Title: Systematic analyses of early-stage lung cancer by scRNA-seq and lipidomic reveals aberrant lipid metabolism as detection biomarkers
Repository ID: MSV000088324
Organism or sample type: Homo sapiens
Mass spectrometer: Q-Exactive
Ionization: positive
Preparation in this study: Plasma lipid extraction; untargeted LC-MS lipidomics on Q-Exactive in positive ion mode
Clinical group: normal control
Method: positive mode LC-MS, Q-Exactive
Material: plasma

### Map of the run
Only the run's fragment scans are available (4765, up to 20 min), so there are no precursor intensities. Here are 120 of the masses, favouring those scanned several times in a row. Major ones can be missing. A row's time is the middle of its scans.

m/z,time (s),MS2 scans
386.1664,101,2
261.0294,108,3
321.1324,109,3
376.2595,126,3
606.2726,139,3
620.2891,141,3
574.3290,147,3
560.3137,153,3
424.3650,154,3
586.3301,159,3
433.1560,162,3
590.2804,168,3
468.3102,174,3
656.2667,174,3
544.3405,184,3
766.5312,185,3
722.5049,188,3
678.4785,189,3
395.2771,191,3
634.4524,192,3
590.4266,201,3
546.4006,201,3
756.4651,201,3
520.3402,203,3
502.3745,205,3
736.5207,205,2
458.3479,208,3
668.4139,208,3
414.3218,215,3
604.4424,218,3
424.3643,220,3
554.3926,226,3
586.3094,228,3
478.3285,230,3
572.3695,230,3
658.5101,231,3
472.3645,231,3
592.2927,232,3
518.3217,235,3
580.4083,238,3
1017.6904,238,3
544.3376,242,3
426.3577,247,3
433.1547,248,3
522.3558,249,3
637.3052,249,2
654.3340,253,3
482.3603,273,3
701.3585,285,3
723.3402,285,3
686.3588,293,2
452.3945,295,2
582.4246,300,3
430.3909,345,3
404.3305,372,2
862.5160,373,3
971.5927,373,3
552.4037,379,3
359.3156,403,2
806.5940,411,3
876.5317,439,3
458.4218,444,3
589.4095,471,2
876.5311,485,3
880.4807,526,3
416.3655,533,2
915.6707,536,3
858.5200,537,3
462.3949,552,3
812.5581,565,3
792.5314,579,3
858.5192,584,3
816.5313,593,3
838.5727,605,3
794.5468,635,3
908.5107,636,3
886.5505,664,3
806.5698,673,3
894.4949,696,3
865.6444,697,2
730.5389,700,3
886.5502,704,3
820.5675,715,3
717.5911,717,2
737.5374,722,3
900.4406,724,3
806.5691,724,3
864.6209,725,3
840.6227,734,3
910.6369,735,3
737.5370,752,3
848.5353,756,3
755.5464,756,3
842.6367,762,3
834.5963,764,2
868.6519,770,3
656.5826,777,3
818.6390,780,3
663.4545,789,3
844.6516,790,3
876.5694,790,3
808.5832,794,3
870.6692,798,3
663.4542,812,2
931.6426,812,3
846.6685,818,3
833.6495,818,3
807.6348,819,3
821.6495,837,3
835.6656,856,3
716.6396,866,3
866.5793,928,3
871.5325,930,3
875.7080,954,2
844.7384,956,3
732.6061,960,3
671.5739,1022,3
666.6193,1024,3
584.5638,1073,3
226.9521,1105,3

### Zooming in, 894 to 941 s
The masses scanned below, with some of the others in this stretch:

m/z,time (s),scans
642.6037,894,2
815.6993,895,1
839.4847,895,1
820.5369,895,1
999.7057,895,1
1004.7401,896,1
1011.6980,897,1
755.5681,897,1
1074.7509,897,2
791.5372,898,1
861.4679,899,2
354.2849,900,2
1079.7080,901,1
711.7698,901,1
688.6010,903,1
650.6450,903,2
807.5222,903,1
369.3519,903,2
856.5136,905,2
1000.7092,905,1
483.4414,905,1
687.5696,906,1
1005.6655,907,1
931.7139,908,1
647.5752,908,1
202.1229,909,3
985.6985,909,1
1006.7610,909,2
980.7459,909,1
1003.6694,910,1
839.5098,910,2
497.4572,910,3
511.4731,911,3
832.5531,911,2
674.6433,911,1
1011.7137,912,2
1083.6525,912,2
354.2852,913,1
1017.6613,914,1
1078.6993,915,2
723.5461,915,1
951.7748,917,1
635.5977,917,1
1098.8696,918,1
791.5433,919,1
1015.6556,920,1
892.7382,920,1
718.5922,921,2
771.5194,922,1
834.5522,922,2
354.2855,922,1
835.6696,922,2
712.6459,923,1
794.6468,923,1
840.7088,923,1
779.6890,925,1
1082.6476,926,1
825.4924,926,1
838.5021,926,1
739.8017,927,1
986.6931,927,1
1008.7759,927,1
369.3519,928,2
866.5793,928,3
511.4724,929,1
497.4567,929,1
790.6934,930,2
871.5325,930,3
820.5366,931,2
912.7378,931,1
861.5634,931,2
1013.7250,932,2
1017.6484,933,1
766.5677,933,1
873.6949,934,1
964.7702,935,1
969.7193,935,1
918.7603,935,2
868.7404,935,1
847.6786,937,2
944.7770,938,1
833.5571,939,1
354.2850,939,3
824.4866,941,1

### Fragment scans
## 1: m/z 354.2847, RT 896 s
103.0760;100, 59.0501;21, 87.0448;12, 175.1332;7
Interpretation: C17H40NO6+; most likely C17H36O6 as [M+NH4]+. No structure assigned. (p = 0.95).
Ranked candidates for C17H36O6 [M+NH4]+: CCCCOCCOCCOCOCCOCCOCCCC, p=0.42 | other, p=0.58
Fragment ions: 175.1332 C9H19O3+ | 103.0760 C5H11O2+ | 87.0448 C4H7O2+ | 59.0501 C3H7O+

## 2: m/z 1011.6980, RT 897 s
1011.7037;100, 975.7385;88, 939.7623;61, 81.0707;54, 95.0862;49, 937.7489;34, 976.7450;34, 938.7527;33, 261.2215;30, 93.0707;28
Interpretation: Low-mass fragments fit 95.0862 C7H11+, 93.0707 C7H9+, 81.0707 C6H9+.

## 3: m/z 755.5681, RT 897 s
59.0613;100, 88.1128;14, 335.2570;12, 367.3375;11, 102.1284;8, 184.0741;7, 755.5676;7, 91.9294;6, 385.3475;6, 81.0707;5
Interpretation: Low-mass fragments fit 102.1284 C6H16N+, 88.1128 C5H14N+, 81.0707 C6H9+, 59.0613 C2H7N2+. Ranked ion formulas (unconfirmed): C42H80N2O7P+, score 0.10.

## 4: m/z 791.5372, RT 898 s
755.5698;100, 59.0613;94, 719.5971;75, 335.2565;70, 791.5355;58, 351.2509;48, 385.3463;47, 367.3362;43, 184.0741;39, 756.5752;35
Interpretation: Low-mass fragments fit 59.0613 C2H7N2+.

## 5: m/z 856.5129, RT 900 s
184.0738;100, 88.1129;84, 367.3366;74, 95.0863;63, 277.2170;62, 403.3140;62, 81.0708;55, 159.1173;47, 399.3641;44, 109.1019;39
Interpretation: Low-mass fragments fit 109.1019 C8H13+, 95.0863 C7H11+, 88.1129 C5H14N+, 81.0708 C6H9+.

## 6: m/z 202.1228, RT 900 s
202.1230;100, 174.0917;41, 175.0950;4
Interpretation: [M+H]+ of C13H15NO; best candidate, uncertain: 6-ethoxy-2,4-dimethylquinoline, CCOc1ccc2nc(C)cc(C)c2c1. (p = 0.66).
Ranked candidates for C13H15NO [M+H]+: 6-ethoxy-2,4-dimethylquinoline, CCOc1ccc2nc(C)cc(C)c2c1, p=0.66 | other, p=0.34
Fragment ions: 202.1230 C13H16NO+ precursor | 174.0917 C11H12NO+ (loss of C2H4)

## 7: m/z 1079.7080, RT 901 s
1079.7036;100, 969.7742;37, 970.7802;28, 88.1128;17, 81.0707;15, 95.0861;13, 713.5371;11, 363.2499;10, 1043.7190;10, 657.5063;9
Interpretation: Low-mass fragments fit 95.0861 C7H11+, 88.1128 C5H14N+, 81.0707 C6H9+.

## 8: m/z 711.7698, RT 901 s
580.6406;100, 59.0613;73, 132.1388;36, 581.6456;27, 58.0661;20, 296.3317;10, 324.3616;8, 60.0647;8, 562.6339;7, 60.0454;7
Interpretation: Low-mass fragments fit 132.1388 C7H18NO+, 60.0454 C2H6NO+, 59.0613 C2H7N2+, 58.0661 C3H8N+.

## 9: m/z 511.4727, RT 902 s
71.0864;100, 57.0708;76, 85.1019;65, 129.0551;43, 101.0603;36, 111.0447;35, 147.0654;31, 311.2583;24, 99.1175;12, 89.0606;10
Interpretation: Ion formula C32H63O4+; adduct and structure open. (p = 0.99).
Fragment ions: 311.2583 C19H35O3+ | 147.0654 C6H11O4+ | 129.0551 C6H9O3+ | 111.0447 C6H7O2+ | 101.0603 C5H9O2+ | 99.1175 C7H15+ | 85.1019 C6H13+ | 71.0864 C5H11+ | 57.0708 C4H9+

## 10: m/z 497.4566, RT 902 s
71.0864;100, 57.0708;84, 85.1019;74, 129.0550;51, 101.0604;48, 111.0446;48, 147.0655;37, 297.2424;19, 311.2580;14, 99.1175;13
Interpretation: Ion formula C31H61O4+; adduct and structure open. (p = 0.98).
Fragment ions: 311.2580 C19H35O3+ | 297.2424 C18H33O3+ | 147.0655 C6H11O4+ | 129.0550 C6H9O3+ | 111.0446 C6H7O2+ | 101.0604 C5H9O2+ | 99.1175 C7H15+ | 85.1019 C6H13+ | 71.0864 C5H11+ | 57.0708 C4H9+

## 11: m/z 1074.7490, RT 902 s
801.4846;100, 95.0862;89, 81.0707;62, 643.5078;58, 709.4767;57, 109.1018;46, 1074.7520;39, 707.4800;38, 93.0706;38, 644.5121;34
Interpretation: Low-mass fragments fit 109.1018 C8H13+, 95.0862 C7H11+, 93.0706 C7H9+, 81.0707 C6H9+.

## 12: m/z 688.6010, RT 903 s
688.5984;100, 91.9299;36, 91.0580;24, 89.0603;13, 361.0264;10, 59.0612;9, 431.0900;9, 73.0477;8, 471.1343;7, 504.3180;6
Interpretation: Ion formula probably C42H83KNO3+. This ion alone may not settle the call.

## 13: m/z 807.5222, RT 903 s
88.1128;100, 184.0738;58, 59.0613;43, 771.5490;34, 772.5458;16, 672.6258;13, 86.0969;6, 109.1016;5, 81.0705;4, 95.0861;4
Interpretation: Losses from the precursor: HCl to 771.5490. Low-mass fragments fit 88.1128 C5H14N+, 86.0969 C5H12N+, 59.0613 C2H7N2+.

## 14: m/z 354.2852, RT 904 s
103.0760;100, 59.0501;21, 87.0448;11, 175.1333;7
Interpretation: C17H40NO6+; most likely C17H36O6 as [M+NH4]+. No structure assigned. (p = 0.95).
Ranked candidates for C17H36O6 [M+NH4]+: CCCCOCCOCCOCOCCOCCOCCCC, p=0.42 | other, p=0.58
Fragment ions: 175.1333 C9H19O3+ | 103.0760 C5H11O2+ | 87.0448 C4H7O2+ | 59.0501 C3H7O+

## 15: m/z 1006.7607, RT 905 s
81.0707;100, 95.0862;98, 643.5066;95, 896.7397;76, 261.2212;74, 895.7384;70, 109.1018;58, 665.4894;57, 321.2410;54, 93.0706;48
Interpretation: Low-mass fragments fit 109.1018 C8H13+, 95.0862 C7H11+, 93.0706 C7H9+, 81.0707 C6H9+.

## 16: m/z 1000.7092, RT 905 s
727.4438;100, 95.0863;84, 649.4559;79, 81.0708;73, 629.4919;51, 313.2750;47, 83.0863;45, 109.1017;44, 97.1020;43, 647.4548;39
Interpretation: Low-mass fragments fit 109.1017 C8H13+, 97.1020 C7H13+, 95.0863 C7H11+, 83.0863 C6H11+, 81.0708 C6H9+.

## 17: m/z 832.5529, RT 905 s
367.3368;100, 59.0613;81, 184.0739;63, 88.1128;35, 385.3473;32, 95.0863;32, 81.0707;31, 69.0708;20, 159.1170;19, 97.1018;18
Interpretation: Low-mass fragments fit 97.1018 C7H13+, 95.0863 C7H11+, 88.1128 C5H14N+, 81.0707 C6H9+, 69.0708 C5H9+, 59.0613 C2H7N2+.

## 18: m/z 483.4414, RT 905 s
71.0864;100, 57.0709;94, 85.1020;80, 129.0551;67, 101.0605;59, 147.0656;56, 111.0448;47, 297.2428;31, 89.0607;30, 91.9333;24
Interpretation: C30H59O4+; most likely C30H58O4 as [M+H]+. No structure assigned. (p = 0.97).
Ranked candidates for C30H58O4 [M+H]+: bis(10-methylundecyl) hexanedioate, CC(C)CCCCCCCCCOC(=O)CCCCC(=O)OCCCCCCCCCC(C)C, p=0.24 | didodecyl hexanedioate, CCCCCCCCCCCCOC(=O)CCCCC(=O)OCCCCCCCCCCCC, p=0.09 | bis(2-ethyldecyl) hexanedioate, CCCCCCCCC(CC)COC(=O)CCCCC(=O)OCC(CC)CCCCCCCC, p=0.05 | bis(2-butyloctyl) hexanedioate, CCCCCCC(CCCC)COC(=O)CCCCC(=O)OCC(CCCC)CCCCCC, p=0.04 | other, p=0.58
Fragment ions: 297.2428 C18H33O3+ | 147.0656 C6H11O4+ | 129.0551 C6H9O3+ | 111.0448 C6H7O2+ | 101.0605 C5H9O2+ | 85.1020 C6H13+ | 71.0864 C5H11+ | 57.0709 C4H9+

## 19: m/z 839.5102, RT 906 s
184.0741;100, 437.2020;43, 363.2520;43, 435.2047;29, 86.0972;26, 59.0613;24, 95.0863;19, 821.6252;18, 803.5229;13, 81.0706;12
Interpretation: Low-mass fragments fit 95.0863 C7H11+, 86.0972 C5H12N+, 81.0706 C6H9+, 59.0613 C2H7N2+.

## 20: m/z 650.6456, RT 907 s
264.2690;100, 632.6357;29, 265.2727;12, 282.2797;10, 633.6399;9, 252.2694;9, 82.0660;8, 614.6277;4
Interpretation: The fragments point to ceramide: Cer 18:1;O2/24:0, C42H83NO3, [M+H]+.
Fragment ions: 632.6357 C42H82NO2+ (loss of H2O) | 614.6277 C42H80NO+ (loss of 2 H2O) | 282.2797 C18H36NO+ | 264.2690 C18H34N+ | 252.2694 C17H34N+ | 82.0660 C5H8N+

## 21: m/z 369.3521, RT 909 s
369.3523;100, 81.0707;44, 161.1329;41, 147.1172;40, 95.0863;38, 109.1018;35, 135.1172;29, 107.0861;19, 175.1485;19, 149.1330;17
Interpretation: Ion formula C27H45+; adduct and structure open. (p = 1.00).
Fragment ions: 369.3523 C27H45+ precursor | 175.1485 C13H19+ | 161.1329 C12H17+ | 149.1330 C11H17+ | 147.1172 C11H15+ | 135.1172 C10H15+ | 109.1018 C8H13+ | 107.0861 C8H11+ | 95.0863 C7H11+ | 81.0707 C6H9+

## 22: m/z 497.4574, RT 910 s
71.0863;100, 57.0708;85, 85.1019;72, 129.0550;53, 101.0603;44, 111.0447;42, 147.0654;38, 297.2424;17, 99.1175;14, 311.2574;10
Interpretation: Ion formula C31H61O4+; adduct and structure open. (p = 0.98). Class: Fatty Acyls.
Fragment ions: 311.2574 C19H35O3+ | 297.2424 C18H33O3+ | 147.0654 C6H11O4+ | 129.0550 C6H9O3+ | 111.0447 C6H7O2+ | 101.0603 C5H9O2+ | 99.1175 C7H15+ | 85.1019 C6H13+ | 71.0863 C5H11+ | 57.0708 C4H9+

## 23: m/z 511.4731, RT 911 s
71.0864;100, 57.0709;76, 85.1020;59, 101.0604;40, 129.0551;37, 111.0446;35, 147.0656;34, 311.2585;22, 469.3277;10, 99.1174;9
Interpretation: Ion formula C32H63O4+; adduct and structure open. (p = 0.99).
Fragment ions: 311.2585 C19H35O3+ | 147.0656 C6H11O4+ | 129.0551 C6H9O3+ | 111.0446 C6H7O2+ | 101.0604 C5H9O2+ | 99.1174 C7H15+ | 85.1020 C6H13+ | 71.0864 C5H11+ | 57.0709 C4H9+

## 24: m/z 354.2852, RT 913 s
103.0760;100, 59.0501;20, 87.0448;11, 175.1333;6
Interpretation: C17H40NO6+; most likely C17H36O6 as [M+NH4]+. No structure assigned. (p = 0.95).
Ranked candidates for C17H36O6 [M+NH4]+: CCCCOCCOCCOCOCCOCCOCCCC, p=0.42 | other, p=0.58
Fragment ions: 175.1333 C9H19O3+ | 103.0760 C5H11O2+ | 87.0448 C4H7O2+ | 59.0501 C3H7O+

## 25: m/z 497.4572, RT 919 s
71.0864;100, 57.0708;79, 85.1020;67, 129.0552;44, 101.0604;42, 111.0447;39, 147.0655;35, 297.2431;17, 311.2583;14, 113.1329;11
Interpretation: Ion formula C31H61O4+; adduct and structure open. (p = 0.99).
Fragment ions: 311.2583 C19H35O3+ | 297.2431 C18H33O3+ | 147.0655 C6H11O4+ | 129.0552 C6H9O3+ | 113.1329 C8H17+ | 111.0447 C6H7O2+ | 101.0604 C5H9O2+ | 85.1020 C6H13+ | 71.0864 C5H11+ | 57.0708 C4H9+

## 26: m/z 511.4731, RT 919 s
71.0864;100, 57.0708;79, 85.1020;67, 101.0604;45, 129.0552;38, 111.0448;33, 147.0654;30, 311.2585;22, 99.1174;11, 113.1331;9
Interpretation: Ion formula C32H63O4+; adduct and structure open. (p = 0.99). Class: Fatty Acyls.
Fragment ions: 311.2585 C19H35O3+ | 147.0654 C6H11O4+ | 129.0552 C6H9O3+ | 113.1331 C8H17+ | 111.0448 C6H7O2+ | 101.0604 C5H9O2+ | 99.1174 C7H15+ | 85.1020 C6H13+ | 71.0864 C5H11+ | 57.0708 C4H9+

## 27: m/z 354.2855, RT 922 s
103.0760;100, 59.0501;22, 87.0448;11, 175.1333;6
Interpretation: C17H40NO6+; most likely C17H36O6 as [M+NH4]+. No structure assigned. (p = 0.95).
Ranked candidates for C17H36O6 [M+NH4]+: CCCCOCCOCCOCOCCOCCOCCCC, p=0.42 | other, p=0.58
Fragment ions: 175.1333 C9H19O3+ | 103.0760 C5H11O2+ | 87.0448 C4H7O2+ | 59.0501 C3H7O+

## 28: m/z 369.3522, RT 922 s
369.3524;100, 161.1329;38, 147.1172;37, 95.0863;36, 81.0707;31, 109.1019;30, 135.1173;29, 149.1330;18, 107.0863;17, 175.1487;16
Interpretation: Ion formula C27H45+; adduct and structure open. (p = 1.00). Class: Steroids and steroid derivatives. May be an in-source fragment.
Fragment ions: 369.3524 C27H45+ precursor | 175.1487 C13H19+ | 161.1329 C12H17+ | 149.1330 C11H17+ | 147.1172 C11H15+ | 135.1173 C10H15+ | 109.1019 C8H13+ | 107.0863 C8H11+ | 95.0863 C7H11+ | 81.0707 C6H9+

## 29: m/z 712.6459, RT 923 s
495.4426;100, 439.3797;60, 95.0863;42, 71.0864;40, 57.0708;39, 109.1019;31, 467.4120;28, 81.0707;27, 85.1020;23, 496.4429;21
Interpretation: Ion formula C43H86NO6+; adduct and structure open. (p = 1.00).
Fragment ions: 496.4429 C30H58NO4+ | 495.4426 C31H59O4+ | 467.4120 C29H55O4+ | 439.3797 C27H51O4+ | 109.1019 C8H13+ | 95.0863 C7H11+ | 85.1020 C6H13+ | 81.0707 C6H9+ | 71.0864 C5H11+ | 57.0708 C4H9+

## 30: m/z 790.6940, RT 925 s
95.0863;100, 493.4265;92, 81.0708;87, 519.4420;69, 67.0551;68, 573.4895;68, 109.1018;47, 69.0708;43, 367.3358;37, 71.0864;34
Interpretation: Level 3: TG 46:3 | C49H88O6 | [M+NH4]+.
Fragment ions: 573.4895 C37H65O4+ | 519.4420 C33H59O4+ | 493.4265 C31H57O4+ | 367.3358 C27H43+ | 109.1018 C8H13+ | 95.0863 C7H11+ | 81.0708 C6H9+ | 71.0864 C5H11+ | 69.0708 C5H9+ | 67.0551 C5H7+

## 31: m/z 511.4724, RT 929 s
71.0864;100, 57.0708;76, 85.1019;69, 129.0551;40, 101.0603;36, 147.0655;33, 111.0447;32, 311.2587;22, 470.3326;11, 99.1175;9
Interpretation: Ion formula C32H63O4+; adduct and structure open. (p = 0.99).
Fragment ions: 311.2587 C19H35O3+ | 147.0655 C6H11O4+ | 129.0551 C6H9O3+ | 111.0447 C6H7O2+ | 101.0603 C5H9O2+ | 99.1175 C7H15+ | 85.1019 C6H13+ | 71.0864 C5H11+ | 57.0708 C4H9+

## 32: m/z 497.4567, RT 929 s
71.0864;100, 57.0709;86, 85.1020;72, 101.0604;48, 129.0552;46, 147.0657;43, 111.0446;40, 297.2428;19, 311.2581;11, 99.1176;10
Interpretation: Ion formula C31H61O4+; adduct and structure open. (p = 0.98).
Fragment ions: 311.2581 C19H35O3+ | 297.2428 C18H33O3+ | 147.0657 C6H11O4+ | 129.0552 C6H9O3+ | 111.0446 C6H7O2+ | 101.0604 C5H9O2+ | 99.1176 C7H15+ | 85.1020 C6H13+ | 71.0864 C5H11+ | 57.0709 C4H9+

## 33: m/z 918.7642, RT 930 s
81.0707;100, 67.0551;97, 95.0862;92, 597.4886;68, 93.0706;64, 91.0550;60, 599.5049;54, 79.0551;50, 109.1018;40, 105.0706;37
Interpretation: C59H100NO6+; most likely C59H96O6 as [M+NH4]+. No structure assigned. (p = 0.99).
Fragment ions: 599.5049 C39H67O4+ | 597.4886 C39H65O4+ | 109.1018 C8H13+ | 105.0706 C8H9+ | 95.0862 C7H11+ | 93.0706 C7H9+ | 91.0550 C7H7+ | 81.0707 C6H9+ | 79.0551 C6H7+ | 67.0551 C5H7+

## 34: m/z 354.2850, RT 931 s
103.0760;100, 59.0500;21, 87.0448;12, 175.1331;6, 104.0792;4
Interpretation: C17H40NO6+; most likely C17H36O6 as [M+NH4]+. No structure assigned. (p = 0.95).
Ranked candidates for C17H36O6 [M+NH4]+: CCCCOCCOCCOCOCCOCCOCCCC, p=0.42 | other, p=0.58
Fragment ions: 175.1331 C9H19O3+ | 103.0760 C5H11O2+ | 87.0448 C4H7O2+ | 59.0500 C3H7O+

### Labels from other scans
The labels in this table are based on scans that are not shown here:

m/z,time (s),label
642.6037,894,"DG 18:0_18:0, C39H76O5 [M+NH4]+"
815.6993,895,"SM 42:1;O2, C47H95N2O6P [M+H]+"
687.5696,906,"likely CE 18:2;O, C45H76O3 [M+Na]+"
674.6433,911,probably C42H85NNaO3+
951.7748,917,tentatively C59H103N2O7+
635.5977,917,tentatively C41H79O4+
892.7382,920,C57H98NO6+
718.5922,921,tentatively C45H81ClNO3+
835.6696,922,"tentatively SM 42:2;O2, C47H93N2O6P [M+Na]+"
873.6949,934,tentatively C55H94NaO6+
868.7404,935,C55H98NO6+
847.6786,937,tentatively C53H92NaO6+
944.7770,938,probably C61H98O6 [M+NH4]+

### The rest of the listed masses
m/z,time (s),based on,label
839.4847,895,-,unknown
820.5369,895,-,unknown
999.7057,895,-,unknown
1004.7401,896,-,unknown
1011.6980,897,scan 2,unknown
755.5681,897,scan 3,unknown
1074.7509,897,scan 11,unknown
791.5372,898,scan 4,unknown
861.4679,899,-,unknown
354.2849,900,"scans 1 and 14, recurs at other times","probably C17H36O6 [M+NH4]+ (perhaps background, or a peak's tail)"
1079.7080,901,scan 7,unknown
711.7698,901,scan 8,unknown
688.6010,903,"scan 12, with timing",probably [M+K]+ of the molecule that gives 650.6450 (Cer 18:1;O2/24:0)
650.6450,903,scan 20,"Cer 18:1;O2/24:0, C42H83NO3 [M+H]+"
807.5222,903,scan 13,unknown
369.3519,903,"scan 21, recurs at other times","C27H45+ (perhaps background, or a peak's tail)"
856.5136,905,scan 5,unknown
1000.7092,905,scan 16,unknown
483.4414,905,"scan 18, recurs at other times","probably C30H58O4 [M+H]+ (perhaps background, or a peak's tail)"
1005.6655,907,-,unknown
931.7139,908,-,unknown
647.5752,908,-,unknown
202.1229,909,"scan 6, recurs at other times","tentatively 6-ethoxy-2,4-dimethylquinoline, C13H15NO [M+H]+ (perhaps background, or a peak's tail)"
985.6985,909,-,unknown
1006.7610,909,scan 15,unknown
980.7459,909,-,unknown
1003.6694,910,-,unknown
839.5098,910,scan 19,unknown
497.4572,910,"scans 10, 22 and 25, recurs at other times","C31H61O4+ (perhaps background, or a peak's tail)"
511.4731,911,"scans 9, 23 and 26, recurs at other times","C32H63O4+ (perhaps background, or a peak's tail)"
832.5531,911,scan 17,unknown
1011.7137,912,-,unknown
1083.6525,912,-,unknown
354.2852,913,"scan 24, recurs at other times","probably C17H36O6 [M+NH4]+ (perhaps background, or a peak's tail)"
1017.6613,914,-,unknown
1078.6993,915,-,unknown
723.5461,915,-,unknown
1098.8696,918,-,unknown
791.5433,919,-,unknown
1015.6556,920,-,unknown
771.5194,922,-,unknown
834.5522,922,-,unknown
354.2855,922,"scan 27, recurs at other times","probably C17H36O6 [M+NH4]+ (perhaps background, or a peak's tail)"
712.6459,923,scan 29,C43H86NO6+
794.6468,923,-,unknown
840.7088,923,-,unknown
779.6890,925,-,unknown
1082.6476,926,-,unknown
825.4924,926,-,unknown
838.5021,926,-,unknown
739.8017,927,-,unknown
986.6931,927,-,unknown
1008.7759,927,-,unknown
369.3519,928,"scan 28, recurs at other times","C27H45+ (perhaps background, or a peak's tail)"
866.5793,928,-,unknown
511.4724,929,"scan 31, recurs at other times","C32H63O4+ (perhaps background, or a peak's tail)"
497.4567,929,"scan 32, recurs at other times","C31H61O4+ (perhaps background, or a peak's tail)"
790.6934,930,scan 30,"TG 46:3, C49H88O6 [M+NH4]+"
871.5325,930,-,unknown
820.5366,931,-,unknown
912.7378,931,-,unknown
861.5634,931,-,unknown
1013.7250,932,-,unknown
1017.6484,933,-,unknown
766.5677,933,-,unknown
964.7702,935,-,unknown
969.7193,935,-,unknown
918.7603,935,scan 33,probably C59H96O6 [M+NH4]+
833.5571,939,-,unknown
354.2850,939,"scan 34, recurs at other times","probably C17H36O6 [M+NH4]+ (perhaps background, or a peak's tail)"
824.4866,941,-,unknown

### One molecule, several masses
- At 903 s, 2 masses probably come from one molecule, Cer 18:1;O2/24:0 (C42H83NO3): 650.6450 [M+H]+ and 688.6010 [M+K]+.